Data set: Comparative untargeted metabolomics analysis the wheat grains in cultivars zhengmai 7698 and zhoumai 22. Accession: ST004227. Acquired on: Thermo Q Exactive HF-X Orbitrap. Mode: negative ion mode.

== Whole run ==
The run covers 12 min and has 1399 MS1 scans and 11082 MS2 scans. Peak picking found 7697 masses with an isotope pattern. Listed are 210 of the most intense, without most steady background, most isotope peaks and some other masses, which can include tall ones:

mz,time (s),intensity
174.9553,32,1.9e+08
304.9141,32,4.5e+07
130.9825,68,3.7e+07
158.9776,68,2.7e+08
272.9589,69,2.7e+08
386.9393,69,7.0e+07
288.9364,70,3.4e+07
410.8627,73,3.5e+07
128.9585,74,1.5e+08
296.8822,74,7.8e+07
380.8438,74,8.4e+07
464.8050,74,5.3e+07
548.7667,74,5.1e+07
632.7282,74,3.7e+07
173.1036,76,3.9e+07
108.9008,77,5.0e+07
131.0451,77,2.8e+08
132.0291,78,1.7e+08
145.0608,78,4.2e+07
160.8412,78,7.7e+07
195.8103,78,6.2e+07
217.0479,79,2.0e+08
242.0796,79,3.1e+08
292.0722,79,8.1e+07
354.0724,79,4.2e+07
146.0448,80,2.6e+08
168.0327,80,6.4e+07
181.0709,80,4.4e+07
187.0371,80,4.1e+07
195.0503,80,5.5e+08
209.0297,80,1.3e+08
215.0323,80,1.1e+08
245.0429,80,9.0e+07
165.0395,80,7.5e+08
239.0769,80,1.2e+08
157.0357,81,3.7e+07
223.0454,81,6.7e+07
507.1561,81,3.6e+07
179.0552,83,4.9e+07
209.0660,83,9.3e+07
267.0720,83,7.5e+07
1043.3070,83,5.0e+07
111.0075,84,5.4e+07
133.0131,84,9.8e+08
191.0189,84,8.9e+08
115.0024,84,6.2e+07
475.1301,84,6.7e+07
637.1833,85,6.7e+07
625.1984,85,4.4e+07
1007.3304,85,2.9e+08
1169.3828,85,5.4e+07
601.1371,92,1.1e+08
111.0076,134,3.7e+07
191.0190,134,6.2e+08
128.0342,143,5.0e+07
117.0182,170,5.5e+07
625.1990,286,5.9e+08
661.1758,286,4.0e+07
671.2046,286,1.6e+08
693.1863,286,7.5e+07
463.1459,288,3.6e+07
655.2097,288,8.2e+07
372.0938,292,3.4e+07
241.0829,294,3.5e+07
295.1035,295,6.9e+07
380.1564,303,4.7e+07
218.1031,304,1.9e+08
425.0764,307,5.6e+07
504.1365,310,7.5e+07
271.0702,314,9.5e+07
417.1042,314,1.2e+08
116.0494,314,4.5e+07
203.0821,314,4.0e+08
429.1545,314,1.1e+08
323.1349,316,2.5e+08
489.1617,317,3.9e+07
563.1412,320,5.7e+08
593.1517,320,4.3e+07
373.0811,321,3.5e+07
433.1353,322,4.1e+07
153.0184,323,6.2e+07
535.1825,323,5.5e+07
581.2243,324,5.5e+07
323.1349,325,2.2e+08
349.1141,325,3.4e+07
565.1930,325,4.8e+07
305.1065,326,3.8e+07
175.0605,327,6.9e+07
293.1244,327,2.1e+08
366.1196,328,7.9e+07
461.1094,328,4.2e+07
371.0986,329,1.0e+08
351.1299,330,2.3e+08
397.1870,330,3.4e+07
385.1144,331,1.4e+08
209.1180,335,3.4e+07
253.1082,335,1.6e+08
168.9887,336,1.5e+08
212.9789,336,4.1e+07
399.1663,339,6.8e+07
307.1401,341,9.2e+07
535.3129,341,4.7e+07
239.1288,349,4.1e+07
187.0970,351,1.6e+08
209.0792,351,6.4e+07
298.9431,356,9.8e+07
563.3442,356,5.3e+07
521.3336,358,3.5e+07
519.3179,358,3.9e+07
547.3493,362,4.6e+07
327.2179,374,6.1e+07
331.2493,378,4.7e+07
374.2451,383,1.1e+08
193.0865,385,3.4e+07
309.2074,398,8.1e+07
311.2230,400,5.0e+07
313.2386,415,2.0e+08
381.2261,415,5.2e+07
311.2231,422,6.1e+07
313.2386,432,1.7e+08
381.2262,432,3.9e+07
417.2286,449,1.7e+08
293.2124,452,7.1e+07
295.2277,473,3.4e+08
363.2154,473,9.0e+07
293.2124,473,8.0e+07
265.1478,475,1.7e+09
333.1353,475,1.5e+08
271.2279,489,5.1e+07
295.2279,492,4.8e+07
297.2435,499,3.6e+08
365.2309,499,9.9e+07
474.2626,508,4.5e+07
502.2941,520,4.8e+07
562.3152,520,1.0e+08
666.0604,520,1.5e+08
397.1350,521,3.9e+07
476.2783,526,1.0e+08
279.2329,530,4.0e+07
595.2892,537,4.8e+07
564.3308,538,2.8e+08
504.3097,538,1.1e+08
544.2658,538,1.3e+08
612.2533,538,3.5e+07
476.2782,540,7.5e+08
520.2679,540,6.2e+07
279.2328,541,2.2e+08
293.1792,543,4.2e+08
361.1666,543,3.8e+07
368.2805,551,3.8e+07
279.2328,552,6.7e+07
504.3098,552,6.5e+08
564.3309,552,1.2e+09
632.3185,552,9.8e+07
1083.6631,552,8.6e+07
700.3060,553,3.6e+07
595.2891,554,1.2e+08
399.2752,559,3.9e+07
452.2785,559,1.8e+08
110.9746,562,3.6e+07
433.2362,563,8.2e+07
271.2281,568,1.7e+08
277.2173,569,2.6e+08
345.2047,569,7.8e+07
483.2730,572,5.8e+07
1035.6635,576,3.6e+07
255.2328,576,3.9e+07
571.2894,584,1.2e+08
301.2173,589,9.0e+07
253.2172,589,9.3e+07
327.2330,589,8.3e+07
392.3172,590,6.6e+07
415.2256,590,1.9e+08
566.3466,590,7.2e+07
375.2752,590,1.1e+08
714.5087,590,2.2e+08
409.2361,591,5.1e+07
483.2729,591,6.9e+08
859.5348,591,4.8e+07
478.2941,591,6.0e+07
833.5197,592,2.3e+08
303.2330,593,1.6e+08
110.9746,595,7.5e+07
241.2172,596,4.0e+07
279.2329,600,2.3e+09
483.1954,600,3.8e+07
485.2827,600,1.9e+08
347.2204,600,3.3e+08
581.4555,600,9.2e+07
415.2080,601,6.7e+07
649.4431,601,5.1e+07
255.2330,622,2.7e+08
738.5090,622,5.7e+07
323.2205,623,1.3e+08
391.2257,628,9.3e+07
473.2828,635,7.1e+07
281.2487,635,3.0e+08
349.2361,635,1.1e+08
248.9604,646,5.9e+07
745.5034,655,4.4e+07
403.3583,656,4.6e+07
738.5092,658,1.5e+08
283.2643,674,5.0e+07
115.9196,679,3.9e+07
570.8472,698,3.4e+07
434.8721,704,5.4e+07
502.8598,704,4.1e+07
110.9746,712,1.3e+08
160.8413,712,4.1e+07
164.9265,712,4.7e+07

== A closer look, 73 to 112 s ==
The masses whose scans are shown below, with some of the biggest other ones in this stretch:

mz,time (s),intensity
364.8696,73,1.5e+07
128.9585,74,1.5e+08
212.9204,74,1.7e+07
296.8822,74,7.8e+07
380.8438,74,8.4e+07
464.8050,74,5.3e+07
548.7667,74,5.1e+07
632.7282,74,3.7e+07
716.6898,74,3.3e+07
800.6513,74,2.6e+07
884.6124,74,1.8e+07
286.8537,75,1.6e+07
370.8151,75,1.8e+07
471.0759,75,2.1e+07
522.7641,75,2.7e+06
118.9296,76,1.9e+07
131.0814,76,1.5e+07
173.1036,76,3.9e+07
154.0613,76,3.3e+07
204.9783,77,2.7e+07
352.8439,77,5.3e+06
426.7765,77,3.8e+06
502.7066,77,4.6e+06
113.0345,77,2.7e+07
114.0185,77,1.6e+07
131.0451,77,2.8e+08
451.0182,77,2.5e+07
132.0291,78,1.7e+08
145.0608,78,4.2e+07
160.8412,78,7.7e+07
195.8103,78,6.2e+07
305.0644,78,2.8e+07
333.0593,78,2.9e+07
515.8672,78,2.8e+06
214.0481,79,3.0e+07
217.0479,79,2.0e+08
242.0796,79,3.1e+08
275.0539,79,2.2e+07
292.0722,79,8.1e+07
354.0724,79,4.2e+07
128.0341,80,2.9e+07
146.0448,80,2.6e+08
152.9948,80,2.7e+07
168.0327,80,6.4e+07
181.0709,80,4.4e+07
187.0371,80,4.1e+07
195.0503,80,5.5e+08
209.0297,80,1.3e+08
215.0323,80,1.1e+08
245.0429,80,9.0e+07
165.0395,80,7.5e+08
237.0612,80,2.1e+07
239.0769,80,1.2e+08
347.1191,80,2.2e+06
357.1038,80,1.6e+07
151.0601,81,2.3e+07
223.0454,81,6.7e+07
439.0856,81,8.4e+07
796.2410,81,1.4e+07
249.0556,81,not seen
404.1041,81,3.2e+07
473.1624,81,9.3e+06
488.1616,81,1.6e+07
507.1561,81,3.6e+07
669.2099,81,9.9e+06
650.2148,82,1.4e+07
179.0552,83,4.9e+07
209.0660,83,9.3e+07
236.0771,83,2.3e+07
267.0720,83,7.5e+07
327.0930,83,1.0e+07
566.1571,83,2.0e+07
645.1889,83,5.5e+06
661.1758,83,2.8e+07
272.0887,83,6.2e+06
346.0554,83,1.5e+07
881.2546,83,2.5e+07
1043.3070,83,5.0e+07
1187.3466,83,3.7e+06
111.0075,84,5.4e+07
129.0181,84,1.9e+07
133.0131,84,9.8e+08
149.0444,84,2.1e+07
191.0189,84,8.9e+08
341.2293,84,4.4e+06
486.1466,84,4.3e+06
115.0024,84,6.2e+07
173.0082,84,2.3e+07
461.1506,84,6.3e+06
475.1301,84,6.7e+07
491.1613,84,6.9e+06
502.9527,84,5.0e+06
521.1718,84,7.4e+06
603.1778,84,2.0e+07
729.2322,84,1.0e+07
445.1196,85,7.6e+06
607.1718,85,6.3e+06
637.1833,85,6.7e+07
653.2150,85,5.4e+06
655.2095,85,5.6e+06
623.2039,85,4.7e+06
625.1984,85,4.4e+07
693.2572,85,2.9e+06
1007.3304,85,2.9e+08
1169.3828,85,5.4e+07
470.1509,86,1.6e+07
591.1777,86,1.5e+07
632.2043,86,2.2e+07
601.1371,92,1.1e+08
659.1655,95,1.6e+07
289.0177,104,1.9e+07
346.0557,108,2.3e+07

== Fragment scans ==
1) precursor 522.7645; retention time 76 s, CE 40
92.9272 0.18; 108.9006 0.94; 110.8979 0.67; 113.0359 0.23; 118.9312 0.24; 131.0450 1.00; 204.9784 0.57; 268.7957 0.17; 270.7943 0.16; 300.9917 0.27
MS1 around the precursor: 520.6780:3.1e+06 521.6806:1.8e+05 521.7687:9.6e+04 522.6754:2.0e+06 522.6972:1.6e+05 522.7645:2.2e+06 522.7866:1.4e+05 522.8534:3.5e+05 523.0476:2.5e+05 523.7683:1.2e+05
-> Likely inorganic or metal-containing ion. Confidence 0.80. The spectrum may be mixed.

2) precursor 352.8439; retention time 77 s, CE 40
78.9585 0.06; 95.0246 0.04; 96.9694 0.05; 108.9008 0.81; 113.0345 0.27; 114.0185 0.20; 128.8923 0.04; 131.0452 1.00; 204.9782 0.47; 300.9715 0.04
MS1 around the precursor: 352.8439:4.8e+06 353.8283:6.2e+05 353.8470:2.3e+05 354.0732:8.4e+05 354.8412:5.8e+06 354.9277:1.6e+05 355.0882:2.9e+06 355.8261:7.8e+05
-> No confident match or formula.

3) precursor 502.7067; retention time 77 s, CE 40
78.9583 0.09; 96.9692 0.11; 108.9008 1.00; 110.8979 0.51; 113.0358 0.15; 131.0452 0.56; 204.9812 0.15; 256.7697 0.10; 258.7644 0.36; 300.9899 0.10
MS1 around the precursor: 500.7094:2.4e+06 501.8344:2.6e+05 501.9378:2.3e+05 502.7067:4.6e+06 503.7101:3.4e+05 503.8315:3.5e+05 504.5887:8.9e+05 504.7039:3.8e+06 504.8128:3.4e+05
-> Likely inorganic or metal-containing ion. Confidence 0.65.

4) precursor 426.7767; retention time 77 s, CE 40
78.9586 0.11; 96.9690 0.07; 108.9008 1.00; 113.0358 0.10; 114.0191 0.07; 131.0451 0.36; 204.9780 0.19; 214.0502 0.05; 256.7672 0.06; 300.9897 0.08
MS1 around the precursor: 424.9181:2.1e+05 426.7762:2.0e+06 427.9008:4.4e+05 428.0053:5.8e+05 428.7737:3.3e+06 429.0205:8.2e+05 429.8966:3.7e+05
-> Likely inorganic or metal-containing ion. Confidence 0.65.

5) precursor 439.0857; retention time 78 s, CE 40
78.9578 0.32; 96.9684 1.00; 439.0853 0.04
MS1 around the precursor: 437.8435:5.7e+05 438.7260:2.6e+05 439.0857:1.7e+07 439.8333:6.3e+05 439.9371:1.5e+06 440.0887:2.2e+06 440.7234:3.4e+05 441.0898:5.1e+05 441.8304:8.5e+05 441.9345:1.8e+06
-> Tentative composition C12H24O15P-. Confidence 0.67.
Peaks: m/z 439.0853 C12H24O15P- precursor; m/z 96.9684 H2O4P-; m/z 78.9578 O3P-

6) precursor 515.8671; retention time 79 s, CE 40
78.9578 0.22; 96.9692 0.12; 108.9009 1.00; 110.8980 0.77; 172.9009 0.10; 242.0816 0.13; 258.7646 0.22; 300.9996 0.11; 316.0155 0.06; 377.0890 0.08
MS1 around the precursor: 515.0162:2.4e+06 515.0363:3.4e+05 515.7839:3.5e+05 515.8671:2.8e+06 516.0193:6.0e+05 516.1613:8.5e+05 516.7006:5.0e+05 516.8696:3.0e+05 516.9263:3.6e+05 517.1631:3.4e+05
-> Likely inorganic or metal-containing ion. Confidence 0.80.

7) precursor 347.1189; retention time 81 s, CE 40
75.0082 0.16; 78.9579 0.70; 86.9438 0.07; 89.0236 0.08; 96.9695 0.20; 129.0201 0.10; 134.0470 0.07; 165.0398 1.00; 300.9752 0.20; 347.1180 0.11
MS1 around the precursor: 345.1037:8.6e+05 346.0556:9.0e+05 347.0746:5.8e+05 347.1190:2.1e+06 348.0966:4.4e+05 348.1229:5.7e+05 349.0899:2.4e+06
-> No confident match or formula.

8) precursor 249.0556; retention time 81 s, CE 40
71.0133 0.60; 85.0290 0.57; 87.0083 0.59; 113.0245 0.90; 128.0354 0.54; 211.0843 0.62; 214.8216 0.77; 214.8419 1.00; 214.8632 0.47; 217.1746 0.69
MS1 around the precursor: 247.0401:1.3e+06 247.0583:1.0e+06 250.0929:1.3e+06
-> No annotation.

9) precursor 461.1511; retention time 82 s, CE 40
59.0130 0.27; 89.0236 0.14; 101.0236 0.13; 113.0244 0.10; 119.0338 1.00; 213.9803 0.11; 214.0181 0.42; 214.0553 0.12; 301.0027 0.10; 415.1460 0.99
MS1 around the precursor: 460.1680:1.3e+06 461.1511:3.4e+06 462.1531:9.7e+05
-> Tentative composition C16H29O15-.

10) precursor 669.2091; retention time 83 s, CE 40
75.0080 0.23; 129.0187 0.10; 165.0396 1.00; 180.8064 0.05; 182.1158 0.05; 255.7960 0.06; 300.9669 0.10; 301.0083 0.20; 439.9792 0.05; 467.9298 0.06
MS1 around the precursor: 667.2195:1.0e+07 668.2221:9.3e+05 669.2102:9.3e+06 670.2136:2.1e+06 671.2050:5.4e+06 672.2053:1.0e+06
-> Unassigned.

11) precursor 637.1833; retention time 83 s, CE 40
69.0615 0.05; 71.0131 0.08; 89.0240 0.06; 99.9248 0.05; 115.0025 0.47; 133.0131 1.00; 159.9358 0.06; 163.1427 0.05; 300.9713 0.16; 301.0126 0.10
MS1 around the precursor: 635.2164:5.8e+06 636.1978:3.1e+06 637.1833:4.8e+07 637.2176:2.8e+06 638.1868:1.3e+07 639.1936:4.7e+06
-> Ion C22H37O21-, likely [M+HCOO]- of C21H36O19; structure open. Another ion of the same compound would help confirm this. Confidence 0.78.
Peaks: m/z 133.0131 C4H5O5-; m/z 115.0025 C4H3O4-; m/z 89.0240 C3H5O3-; m/z 71.0131 C3H3O2-

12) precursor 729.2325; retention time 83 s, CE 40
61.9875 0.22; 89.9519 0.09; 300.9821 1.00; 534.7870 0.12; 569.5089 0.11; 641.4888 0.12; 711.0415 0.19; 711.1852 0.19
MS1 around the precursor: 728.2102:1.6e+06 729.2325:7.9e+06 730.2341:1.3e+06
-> Tentative formulas, best first: C26H41N4O20- 0.26; C38H37N2O13- 0.09.

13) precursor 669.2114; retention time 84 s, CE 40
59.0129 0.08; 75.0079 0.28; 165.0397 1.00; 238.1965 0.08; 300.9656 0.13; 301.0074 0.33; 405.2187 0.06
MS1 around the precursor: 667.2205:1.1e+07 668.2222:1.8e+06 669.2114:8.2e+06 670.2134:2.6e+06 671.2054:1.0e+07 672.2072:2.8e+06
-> Not annotated.

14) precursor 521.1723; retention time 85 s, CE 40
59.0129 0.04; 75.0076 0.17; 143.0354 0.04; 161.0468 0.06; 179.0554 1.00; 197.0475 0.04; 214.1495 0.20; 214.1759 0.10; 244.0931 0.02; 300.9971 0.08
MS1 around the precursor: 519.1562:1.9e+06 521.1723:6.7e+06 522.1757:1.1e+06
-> Tentative composition C18H33O17-. Confidence 0.67.
Peaks: m/z 179.0554 C6H11O6-; m/z 75.0076 C2H3O3-; m/z 59.0129 C2H3O2-

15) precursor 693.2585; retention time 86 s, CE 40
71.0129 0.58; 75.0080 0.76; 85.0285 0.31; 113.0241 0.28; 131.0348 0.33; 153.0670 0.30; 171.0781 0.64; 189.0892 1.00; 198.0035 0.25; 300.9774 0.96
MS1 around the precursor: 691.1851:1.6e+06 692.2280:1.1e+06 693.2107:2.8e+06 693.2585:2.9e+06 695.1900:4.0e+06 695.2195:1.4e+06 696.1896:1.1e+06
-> Not annotated.

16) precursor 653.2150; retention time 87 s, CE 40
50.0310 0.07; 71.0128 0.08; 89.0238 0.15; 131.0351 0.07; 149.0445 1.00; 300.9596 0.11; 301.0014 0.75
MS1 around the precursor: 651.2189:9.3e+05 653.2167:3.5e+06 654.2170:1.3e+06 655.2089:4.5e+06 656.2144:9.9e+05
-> Tentative composition C23H41O21-. Another ion of the same compound would help confirm this. Confidence 0.56.
Peaks: m/z 149.0445 C5H9O5-; m/z 131.0351 C5H7O4-; m/z 89.0238 C3H5O3-; m/z 71.0128 C3H3O2-

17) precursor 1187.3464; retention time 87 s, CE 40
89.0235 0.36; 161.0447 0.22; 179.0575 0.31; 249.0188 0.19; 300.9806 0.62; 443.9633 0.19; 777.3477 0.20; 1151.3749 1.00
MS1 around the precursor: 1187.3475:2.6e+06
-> No annotation.

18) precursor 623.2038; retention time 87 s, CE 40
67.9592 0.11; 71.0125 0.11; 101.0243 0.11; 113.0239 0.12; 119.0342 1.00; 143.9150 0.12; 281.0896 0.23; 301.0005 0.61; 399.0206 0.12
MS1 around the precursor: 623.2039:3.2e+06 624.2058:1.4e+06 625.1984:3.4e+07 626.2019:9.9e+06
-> No confident match or formula.

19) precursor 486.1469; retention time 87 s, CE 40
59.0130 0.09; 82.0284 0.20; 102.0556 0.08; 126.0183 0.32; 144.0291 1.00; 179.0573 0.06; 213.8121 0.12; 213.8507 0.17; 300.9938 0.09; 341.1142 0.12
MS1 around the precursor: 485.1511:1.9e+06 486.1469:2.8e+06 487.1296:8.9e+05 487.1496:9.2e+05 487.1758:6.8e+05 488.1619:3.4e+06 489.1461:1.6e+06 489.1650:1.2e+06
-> Ion C17H28NO15-, likely [M-H]- of C17H29NO15; structure open. Confidence 0.85.
Peaks: m/z 144.0291 C5H6NO4-; m/z 126.0183 C5H4NO3-; m/z 102.0556 C4H8NO2-; m/z 82.0284 C4H4NO-; m/z 59.0130 C2H3O2-

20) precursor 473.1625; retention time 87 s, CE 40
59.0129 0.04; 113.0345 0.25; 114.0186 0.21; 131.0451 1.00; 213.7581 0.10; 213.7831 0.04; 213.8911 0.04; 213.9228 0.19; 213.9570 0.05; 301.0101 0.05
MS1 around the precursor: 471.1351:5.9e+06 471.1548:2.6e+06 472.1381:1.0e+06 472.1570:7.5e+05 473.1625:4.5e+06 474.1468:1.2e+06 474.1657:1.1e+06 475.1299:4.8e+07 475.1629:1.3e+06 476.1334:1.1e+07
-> No annotation.

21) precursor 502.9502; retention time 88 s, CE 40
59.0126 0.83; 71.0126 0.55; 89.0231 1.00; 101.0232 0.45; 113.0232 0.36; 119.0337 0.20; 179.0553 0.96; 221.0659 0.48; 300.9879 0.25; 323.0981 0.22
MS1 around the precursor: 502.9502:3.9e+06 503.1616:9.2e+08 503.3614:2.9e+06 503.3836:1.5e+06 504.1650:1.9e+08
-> Not annotated. The spectrum may be mixed.

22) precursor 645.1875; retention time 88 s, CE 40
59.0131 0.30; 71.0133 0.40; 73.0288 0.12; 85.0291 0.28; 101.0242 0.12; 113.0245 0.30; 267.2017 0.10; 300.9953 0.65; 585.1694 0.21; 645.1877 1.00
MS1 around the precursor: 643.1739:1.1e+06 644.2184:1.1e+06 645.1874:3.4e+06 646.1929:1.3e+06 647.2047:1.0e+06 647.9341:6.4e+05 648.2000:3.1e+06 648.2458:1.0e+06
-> Tentative composition C24H37O20-. Confidence 0.74.
Peaks: m/z 645.1877 C24H37O20- precursor; m/z 113.0245 C5H5O3-; m/z 101.0242 C4H5O3-; m/z 85.0291 C4H5O2-; m/z 73.0288 C3H5O2-; m/z 71.0133 C3H3O2-; m/z 59.0131 C2H3O2-

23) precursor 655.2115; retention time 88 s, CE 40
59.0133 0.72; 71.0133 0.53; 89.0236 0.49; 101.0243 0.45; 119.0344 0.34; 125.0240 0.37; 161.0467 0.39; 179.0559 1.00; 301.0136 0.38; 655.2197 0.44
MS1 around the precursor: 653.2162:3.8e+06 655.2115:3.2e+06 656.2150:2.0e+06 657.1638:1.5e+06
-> Unknown.

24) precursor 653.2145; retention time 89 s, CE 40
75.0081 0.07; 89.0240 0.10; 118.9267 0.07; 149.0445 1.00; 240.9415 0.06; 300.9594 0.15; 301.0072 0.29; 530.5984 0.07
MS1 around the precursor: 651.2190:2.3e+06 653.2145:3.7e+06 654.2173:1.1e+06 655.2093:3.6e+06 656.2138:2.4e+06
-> Tentative composition C23H41O21-. Another ion of the same compound would help confirm this. Confidence 0.51.
Peaks: m/z 149.0445 C5H9O5-; m/z 89.0240 C3H5O3-; m/z 75.0081 C2H3O3-

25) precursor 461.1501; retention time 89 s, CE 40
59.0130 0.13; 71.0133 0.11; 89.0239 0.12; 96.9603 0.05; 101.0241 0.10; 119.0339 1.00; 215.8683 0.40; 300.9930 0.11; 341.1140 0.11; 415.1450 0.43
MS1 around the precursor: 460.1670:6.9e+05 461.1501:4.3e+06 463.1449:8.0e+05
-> Appears at about the same time as scan 14, and the two masses fit one molecule, C16H30O15, as [M+CH3COO]- there and [M-H]- here. The ion is then C16H29O15-.
Peaks: m/z 119.0339 C4H7O4-; m/z 101.0241 C4H5O3-; m/z 89.0239 C3H5O3-; m/z 71.0133 C3H3O2-; m/z 59.0130 C2H3O2-

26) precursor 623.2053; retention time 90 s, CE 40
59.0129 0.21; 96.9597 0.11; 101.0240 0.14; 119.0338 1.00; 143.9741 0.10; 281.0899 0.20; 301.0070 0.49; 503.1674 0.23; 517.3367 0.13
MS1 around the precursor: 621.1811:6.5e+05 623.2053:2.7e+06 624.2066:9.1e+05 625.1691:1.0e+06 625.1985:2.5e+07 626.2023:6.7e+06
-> Not annotated.

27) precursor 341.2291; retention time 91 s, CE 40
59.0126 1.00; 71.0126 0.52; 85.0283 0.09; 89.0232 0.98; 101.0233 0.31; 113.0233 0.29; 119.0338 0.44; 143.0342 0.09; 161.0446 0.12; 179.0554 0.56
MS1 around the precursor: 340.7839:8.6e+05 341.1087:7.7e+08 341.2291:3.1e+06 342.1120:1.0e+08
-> No confident match or formula. The spectrum may be mixed.

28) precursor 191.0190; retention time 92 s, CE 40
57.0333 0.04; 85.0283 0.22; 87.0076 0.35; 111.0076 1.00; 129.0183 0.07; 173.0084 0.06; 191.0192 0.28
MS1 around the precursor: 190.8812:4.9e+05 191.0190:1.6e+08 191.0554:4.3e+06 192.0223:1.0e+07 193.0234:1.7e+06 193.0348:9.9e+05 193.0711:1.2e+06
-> Level 2: Citric acid | C6H8O7 | [M-H]- | O=C(O)CC(O)(CC(=O)O)C(=O)O. Compound class: Organic acids and derivatives > Carboxylic acids and derivatives.
Peaks: m/z 191.0192 C6H7O7- precursor; m/z 173.0084 C6H5O6-; m/z 129.0183 C5H5O4-; m/z 111.0076 C5H3O3-; m/z 87.0076 C3H3O3-; m/z 85.0283 C4H5O2-; m/z 57.0333 C3H5O-

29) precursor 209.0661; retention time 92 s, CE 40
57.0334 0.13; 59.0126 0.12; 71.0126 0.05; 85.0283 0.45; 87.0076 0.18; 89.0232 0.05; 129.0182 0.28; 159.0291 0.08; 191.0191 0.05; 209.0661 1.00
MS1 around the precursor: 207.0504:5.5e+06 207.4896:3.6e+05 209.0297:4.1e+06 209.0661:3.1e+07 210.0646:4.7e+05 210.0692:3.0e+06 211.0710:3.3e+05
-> Ion C7H13O7-, likely [M-H]- of C7H14O7; structure open. Confidence 0.99.
Peaks: m/z 209.0661 C7H13O7- precursor; m/z 159.0291 C6H7O5-; m/z 129.0182 C5H5O4-; m/z 89.0232 C3H5O3-; m/z 87.0076 C3H3O3-; m/z 85.0283 C4H5O2-; m/z 71.0126 C3H3O2-; m/z 59.0126 C2H3O2-; m/z 57.0334 C3H5O-
Ranked candidates for C7H14O7 [M-H]-: 2,4,5,6-tetrahydroxy-3-methoxyhexanoic acid, COC(C(O)C(=O)O)C(O)C(O)CO (in silico): 12%; COC(CO)C(O)C(O)C(O)C(=O)O (in silico): 3%; other: 85%

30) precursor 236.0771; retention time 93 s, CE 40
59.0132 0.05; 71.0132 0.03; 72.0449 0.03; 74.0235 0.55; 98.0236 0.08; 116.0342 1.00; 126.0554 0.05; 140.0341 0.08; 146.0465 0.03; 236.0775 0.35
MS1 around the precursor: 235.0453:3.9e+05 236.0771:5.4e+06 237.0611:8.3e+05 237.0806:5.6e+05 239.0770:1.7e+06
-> Ion C8H14NO7-, likely [M-H]- of C8H15NO7; structure open. Confidence 0.99. Class: Carboxylic acids and derivatives.
Peaks: m/z 236.0775 C8H14NO7- precursor; m/z 140.0341 C6H6NO3-; m/z 126.0554 C6H8NO2-; m/z 116.0342 C4H6NO3-; m/z 98.0236 C4H4NO2-; m/z 74.0235 C2H4NO2-; m/z 59.0132 C2H3O2-
Ranked candidates for C8H15NO7 [M-H]-: N-acetyl-glucosaminic acid, CC(=O)NC(C(=O)O)C(O)C(O)C(O)CO: 37%; NC(C(=O)O)C1OC(CO)C(O)C(O)C1O: 7%; O=C(O)CNC1OC(CO)C(O)C(O)C1O: 7%; other: 49%

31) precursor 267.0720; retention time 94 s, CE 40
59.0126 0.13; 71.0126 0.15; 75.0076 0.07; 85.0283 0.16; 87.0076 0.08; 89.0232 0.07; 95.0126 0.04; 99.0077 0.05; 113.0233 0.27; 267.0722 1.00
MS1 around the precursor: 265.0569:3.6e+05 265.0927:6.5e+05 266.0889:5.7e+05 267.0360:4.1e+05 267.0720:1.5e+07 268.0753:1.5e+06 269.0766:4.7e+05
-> Mass differences fit C6H12O6 to 87.0076.

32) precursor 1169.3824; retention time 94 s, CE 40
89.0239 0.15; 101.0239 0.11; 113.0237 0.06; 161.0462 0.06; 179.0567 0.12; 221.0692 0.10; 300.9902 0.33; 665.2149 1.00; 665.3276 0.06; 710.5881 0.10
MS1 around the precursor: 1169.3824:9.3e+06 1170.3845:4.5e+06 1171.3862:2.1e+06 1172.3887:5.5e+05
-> No annotation.

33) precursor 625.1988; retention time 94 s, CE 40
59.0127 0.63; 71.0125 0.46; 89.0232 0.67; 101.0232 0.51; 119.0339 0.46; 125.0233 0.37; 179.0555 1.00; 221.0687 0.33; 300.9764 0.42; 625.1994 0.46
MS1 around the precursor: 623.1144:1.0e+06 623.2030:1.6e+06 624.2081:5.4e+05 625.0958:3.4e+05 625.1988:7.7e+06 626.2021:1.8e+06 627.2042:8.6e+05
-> [M-H]- of C25H38O18; a weak lead is COc1ccc(OC2OC(COC3OC(COC4OC(CO)C(O)C(O)C4O)C(O)C(O)C3O)C(O)C(O)C2O)cc1O or something close to it. Confidence 0.51.
Peaks: m/z 625.1994 C25H37O18- precursor; m/z 179.0555 C6H11O6-; m/z 125.0233 C6H5O3-; m/z 119.0339 C4H7O4-; m/z 101.0232 C4H5O3-; m/z 89.0232 C3H5O3-; m/z 71.0125 C3H3O2-; m/z 59.0127 C2H3O2-

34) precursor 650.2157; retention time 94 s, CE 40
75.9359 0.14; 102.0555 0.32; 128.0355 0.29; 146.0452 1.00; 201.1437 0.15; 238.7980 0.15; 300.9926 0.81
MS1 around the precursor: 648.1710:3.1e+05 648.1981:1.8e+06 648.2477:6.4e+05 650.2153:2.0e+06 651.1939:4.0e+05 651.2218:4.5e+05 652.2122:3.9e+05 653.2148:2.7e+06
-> Not annotated.

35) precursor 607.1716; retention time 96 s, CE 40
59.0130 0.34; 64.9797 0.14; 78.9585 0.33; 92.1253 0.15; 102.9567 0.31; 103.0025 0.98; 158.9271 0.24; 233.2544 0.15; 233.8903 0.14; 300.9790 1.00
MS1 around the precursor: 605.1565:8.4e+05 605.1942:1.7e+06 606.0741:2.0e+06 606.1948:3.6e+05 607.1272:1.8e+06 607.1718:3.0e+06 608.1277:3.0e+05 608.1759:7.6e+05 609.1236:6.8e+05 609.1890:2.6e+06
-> Unassigned.

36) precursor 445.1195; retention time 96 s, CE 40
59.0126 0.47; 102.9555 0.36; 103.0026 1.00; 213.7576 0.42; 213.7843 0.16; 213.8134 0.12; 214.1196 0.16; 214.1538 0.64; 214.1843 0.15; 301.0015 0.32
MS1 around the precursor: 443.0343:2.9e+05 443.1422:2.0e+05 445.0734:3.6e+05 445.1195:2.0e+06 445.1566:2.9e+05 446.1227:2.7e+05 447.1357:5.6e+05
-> Tentative composition C15H25O15-. A better scan would help confirm this. Some main peaks are unassigned, so the spectrum may be mixed.

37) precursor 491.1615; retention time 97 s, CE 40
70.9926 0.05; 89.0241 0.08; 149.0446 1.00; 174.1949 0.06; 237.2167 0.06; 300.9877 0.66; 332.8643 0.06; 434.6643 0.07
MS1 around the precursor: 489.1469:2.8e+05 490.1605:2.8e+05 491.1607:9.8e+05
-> Tentative composition C17H31O16-. A better scan would help confirm this. Confidence 0.77.
Peaks: m/z 149.0446 C5H9O5-; m/z 89.0241 C3H5O3-

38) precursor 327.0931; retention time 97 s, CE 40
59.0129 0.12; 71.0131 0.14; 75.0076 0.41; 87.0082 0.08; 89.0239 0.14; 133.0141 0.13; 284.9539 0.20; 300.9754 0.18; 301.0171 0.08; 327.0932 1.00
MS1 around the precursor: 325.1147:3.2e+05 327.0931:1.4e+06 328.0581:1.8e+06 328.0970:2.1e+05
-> The ion is C11H19O11-. Confidence 0.98.
Peaks: m/z 327.0932 C11H19O11- precursor; m/z 133.0141 C4H5O5-; m/z 89.0239 C3H5O3-; m/z 87.0082 C3H3O3-; m/z 75.0076 C2H3O3-; m/z 71.0131 C3H3O2-; m/z 59.0129 C2H3O2-

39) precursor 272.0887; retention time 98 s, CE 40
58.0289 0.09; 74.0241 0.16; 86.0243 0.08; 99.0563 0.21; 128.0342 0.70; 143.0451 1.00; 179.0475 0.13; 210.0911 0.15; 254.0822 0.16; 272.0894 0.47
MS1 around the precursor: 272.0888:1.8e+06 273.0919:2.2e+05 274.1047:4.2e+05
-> The ion is C10H14N3O6-. Confidence 1.00. Class: Carboxylic acids and derivatives.
Peaks: m/z 272.0894 C10H14N3O6- precursor; m/z 143.0451 C5H7N2O3-; m/z 128.0342 C5H6NO3-; m/z 99.0563 C4H7N2O-; m/z 86.0243 C3H4NO2-; m/z 74.0241 C2H4NO2-; m/z 58.0289 C2H4NO-

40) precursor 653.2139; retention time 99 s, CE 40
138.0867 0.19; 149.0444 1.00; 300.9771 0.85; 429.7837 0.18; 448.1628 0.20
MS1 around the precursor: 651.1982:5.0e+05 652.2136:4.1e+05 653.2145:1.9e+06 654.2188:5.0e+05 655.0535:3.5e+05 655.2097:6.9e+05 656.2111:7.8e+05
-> Tentative composition C23H41O21-. Another ion of the same compound would help confirm this. Some main peaks are unassigned, so the spectrum may be mixed.

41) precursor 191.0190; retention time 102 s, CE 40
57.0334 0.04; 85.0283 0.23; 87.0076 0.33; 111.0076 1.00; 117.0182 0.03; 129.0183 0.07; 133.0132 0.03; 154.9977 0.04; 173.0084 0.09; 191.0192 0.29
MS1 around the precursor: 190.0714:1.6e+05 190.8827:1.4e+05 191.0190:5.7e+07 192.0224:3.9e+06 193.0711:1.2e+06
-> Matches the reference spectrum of Citric acid. Formula C6H8O7, ion [M-H]-, structure O=C(O)CC(O)(CC(=O)O)C(=O)O. Class: Carboxylic acids and derivatives.
Peaks: m/z 191.0192 C6H7O7- precursor; m/z 173.0084 C6H5O6-; m/z 129.0183 C5H5O4-; m/z 111.0076 C5H3O3-; m/z 87.0076 C3H3O3-; m/z 85.0283 C4H5O2-; m/z 57.0334 C3H5O-

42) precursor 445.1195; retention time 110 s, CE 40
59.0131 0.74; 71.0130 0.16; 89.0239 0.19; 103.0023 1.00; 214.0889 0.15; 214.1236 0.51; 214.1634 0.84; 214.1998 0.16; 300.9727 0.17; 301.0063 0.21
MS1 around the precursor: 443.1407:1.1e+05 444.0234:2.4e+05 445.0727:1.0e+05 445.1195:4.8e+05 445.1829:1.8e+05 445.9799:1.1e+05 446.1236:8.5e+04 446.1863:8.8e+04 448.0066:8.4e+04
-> Tentative composition C15H25O15-. Confidence 0.79.
Peaks: m/z 103.0023 C3H3O4-; m/z 89.0239 C3H5O3-; m/z 71.0130 C3H3O2-; m/z 59.0131 C2H3O2-

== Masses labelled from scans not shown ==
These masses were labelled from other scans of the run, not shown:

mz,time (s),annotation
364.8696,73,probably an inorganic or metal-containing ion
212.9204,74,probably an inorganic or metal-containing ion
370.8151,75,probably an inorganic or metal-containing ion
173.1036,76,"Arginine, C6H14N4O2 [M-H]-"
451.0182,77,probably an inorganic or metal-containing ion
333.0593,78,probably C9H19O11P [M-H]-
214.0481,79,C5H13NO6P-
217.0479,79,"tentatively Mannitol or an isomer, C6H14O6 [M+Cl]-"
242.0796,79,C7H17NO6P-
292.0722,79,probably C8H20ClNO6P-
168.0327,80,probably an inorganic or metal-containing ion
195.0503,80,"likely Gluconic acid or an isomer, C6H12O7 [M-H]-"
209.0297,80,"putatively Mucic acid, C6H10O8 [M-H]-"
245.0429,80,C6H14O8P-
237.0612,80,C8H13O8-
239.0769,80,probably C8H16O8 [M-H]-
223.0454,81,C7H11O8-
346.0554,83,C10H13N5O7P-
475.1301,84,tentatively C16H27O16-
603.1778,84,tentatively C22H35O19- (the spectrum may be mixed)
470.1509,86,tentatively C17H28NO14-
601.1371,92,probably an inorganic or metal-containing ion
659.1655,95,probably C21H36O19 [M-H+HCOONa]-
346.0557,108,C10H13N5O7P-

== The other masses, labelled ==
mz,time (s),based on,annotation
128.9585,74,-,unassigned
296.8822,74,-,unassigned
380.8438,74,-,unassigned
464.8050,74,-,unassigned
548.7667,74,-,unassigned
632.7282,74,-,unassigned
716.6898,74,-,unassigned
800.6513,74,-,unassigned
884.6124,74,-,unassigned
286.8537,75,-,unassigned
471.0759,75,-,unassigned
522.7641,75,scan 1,probably an inorganic or metal-containing ion
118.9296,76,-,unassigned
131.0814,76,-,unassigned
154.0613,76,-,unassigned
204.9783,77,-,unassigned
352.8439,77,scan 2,unassigned
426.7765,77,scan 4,probably an inorganic or metal-containing ion
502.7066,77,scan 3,probably an inorganic or metal-containing ion
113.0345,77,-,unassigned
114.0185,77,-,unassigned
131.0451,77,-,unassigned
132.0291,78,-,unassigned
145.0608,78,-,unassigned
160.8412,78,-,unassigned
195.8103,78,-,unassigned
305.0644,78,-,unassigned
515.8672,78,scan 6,probably an inorganic or metal-containing ion
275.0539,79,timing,probably [M+Cl]- of the molecule that gives 239.0769 (C8H16O8)
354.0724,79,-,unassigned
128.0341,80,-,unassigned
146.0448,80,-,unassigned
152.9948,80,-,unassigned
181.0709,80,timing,probably [M-H]- of the molecule that gives 217.0479 (tentatively Mannitol or an isomer)
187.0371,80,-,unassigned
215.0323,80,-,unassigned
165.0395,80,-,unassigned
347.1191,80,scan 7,unassigned
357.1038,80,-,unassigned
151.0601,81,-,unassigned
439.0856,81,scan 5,tentatively C12H24O15P-
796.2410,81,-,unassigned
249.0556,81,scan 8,unassigned
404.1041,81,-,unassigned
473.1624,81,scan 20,unassigned
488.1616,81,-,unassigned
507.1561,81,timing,probably [M+HCOO]- of the molecule that gives 521.1718 (tentatively C16H30O15)
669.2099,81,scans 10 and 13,unassigned
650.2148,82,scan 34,unassigned
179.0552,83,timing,probably an in-source fragment of the molecule that gives 625.1984 (C25H38O18)
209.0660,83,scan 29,probably C7H14O7 [M-H]-
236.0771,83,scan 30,probably C8H15NO7 [M-H]-
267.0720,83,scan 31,unassigned
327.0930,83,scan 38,C11H19O11-
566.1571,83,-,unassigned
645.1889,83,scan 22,tentatively C24H37O20-
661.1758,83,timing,probably [M+Cl]- of the molecule that gives 625.1984 (C25H38O18)
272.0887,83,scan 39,C10H14N3O6-
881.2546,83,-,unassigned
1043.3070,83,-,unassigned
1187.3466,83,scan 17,unassigned
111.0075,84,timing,probably an in-source fragment of the molecule that gives 191.0189 (putatively Citric acid)
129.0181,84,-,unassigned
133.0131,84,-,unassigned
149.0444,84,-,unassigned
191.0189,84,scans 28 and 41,"putatively Citric acid, C6H8O7 [M-H]-"
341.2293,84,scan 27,unassigned
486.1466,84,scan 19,probably C17H29NO15 [M-H]-
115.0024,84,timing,probably an in-source fragment of the molecule that gives 637.1833 (C21H36O19)
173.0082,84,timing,probably [M-H-H2O]- of the molecule that gives 191.0189 (putatively Citric acid)
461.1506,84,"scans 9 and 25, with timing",probably [M-H]- of the molecule that gives 521.1718 (tentatively C16H30O15)
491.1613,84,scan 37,tentatively C17H31O16-
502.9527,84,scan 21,unassigned
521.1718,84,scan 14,"tentatively C18H33O17-, which with 461.1506 and 507.1561 fits [M+CH3COO]- of C16H30O15"
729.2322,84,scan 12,unassigned
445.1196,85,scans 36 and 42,tentatively C15H25O15- (the spectrum may be mixed)
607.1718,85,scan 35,unassigned
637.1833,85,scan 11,probably C21H36O19 [M+HCOO]-
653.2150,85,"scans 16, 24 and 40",tentatively C23H41O21-
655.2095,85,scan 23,unassigned
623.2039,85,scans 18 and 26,unassigned
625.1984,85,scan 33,"tentatively COc1ccc(OC2OC(COC3OC(COC4OC(CO)C(O)C(O)C4O)C(O)C(O)C3O)C(O)C(O)C2O)cc1O or an isomer, C25H38O18 [M-H]-"
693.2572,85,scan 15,unassigned
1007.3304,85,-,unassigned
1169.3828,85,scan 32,unassigned
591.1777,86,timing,probably [M-H]- of the molecule that gives 637.1833 (C21H36O19)
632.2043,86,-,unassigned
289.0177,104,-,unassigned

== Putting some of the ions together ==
- At 79 s, 2 masses probably come from one molecule, tentatively Mannitol or an isomer (C6H14O6): 217.0479 [M+Cl]- and 181.0709 [M-H]-.
- At 80 s, 2 masses probably come from one molecule, C8H16O8: 239.0769 [M-H]- and 275.0539 [M+Cl]-.
- At 84 s, 3 masses probably come from one molecule, putatively Citric acid (C6H8O7): 191.0189 [M-H]-, 173.0082 [M-H-H2O]- and 111.0075 fragment.
- At 84 s, 3 masses probably come from one molecule, C16H30O15: 521.1718 [M+CH3COO]-, 461.1506 [M-H]- and 507.1561 [M+HCOO]-.
- At 85 s, 3 masses probably come from one molecule, C21H36O19: 637.1833 [M+HCOO]-, 591.1777 [M-H]- and 115.0024 fragment.
- At 85 s, 3 masses probably come from one molecule, tentatively COc1ccc(OC2OC(COC3OC(COC4OC(CO)C(O)C(O)C4O)C(O)C(O)C3O)C(O)C(O)C2O)cc1O or an isomer (C25H38O18): 625.1984 [M-H]-, 661.1758 [M+Cl]- and 179.0552 fragment.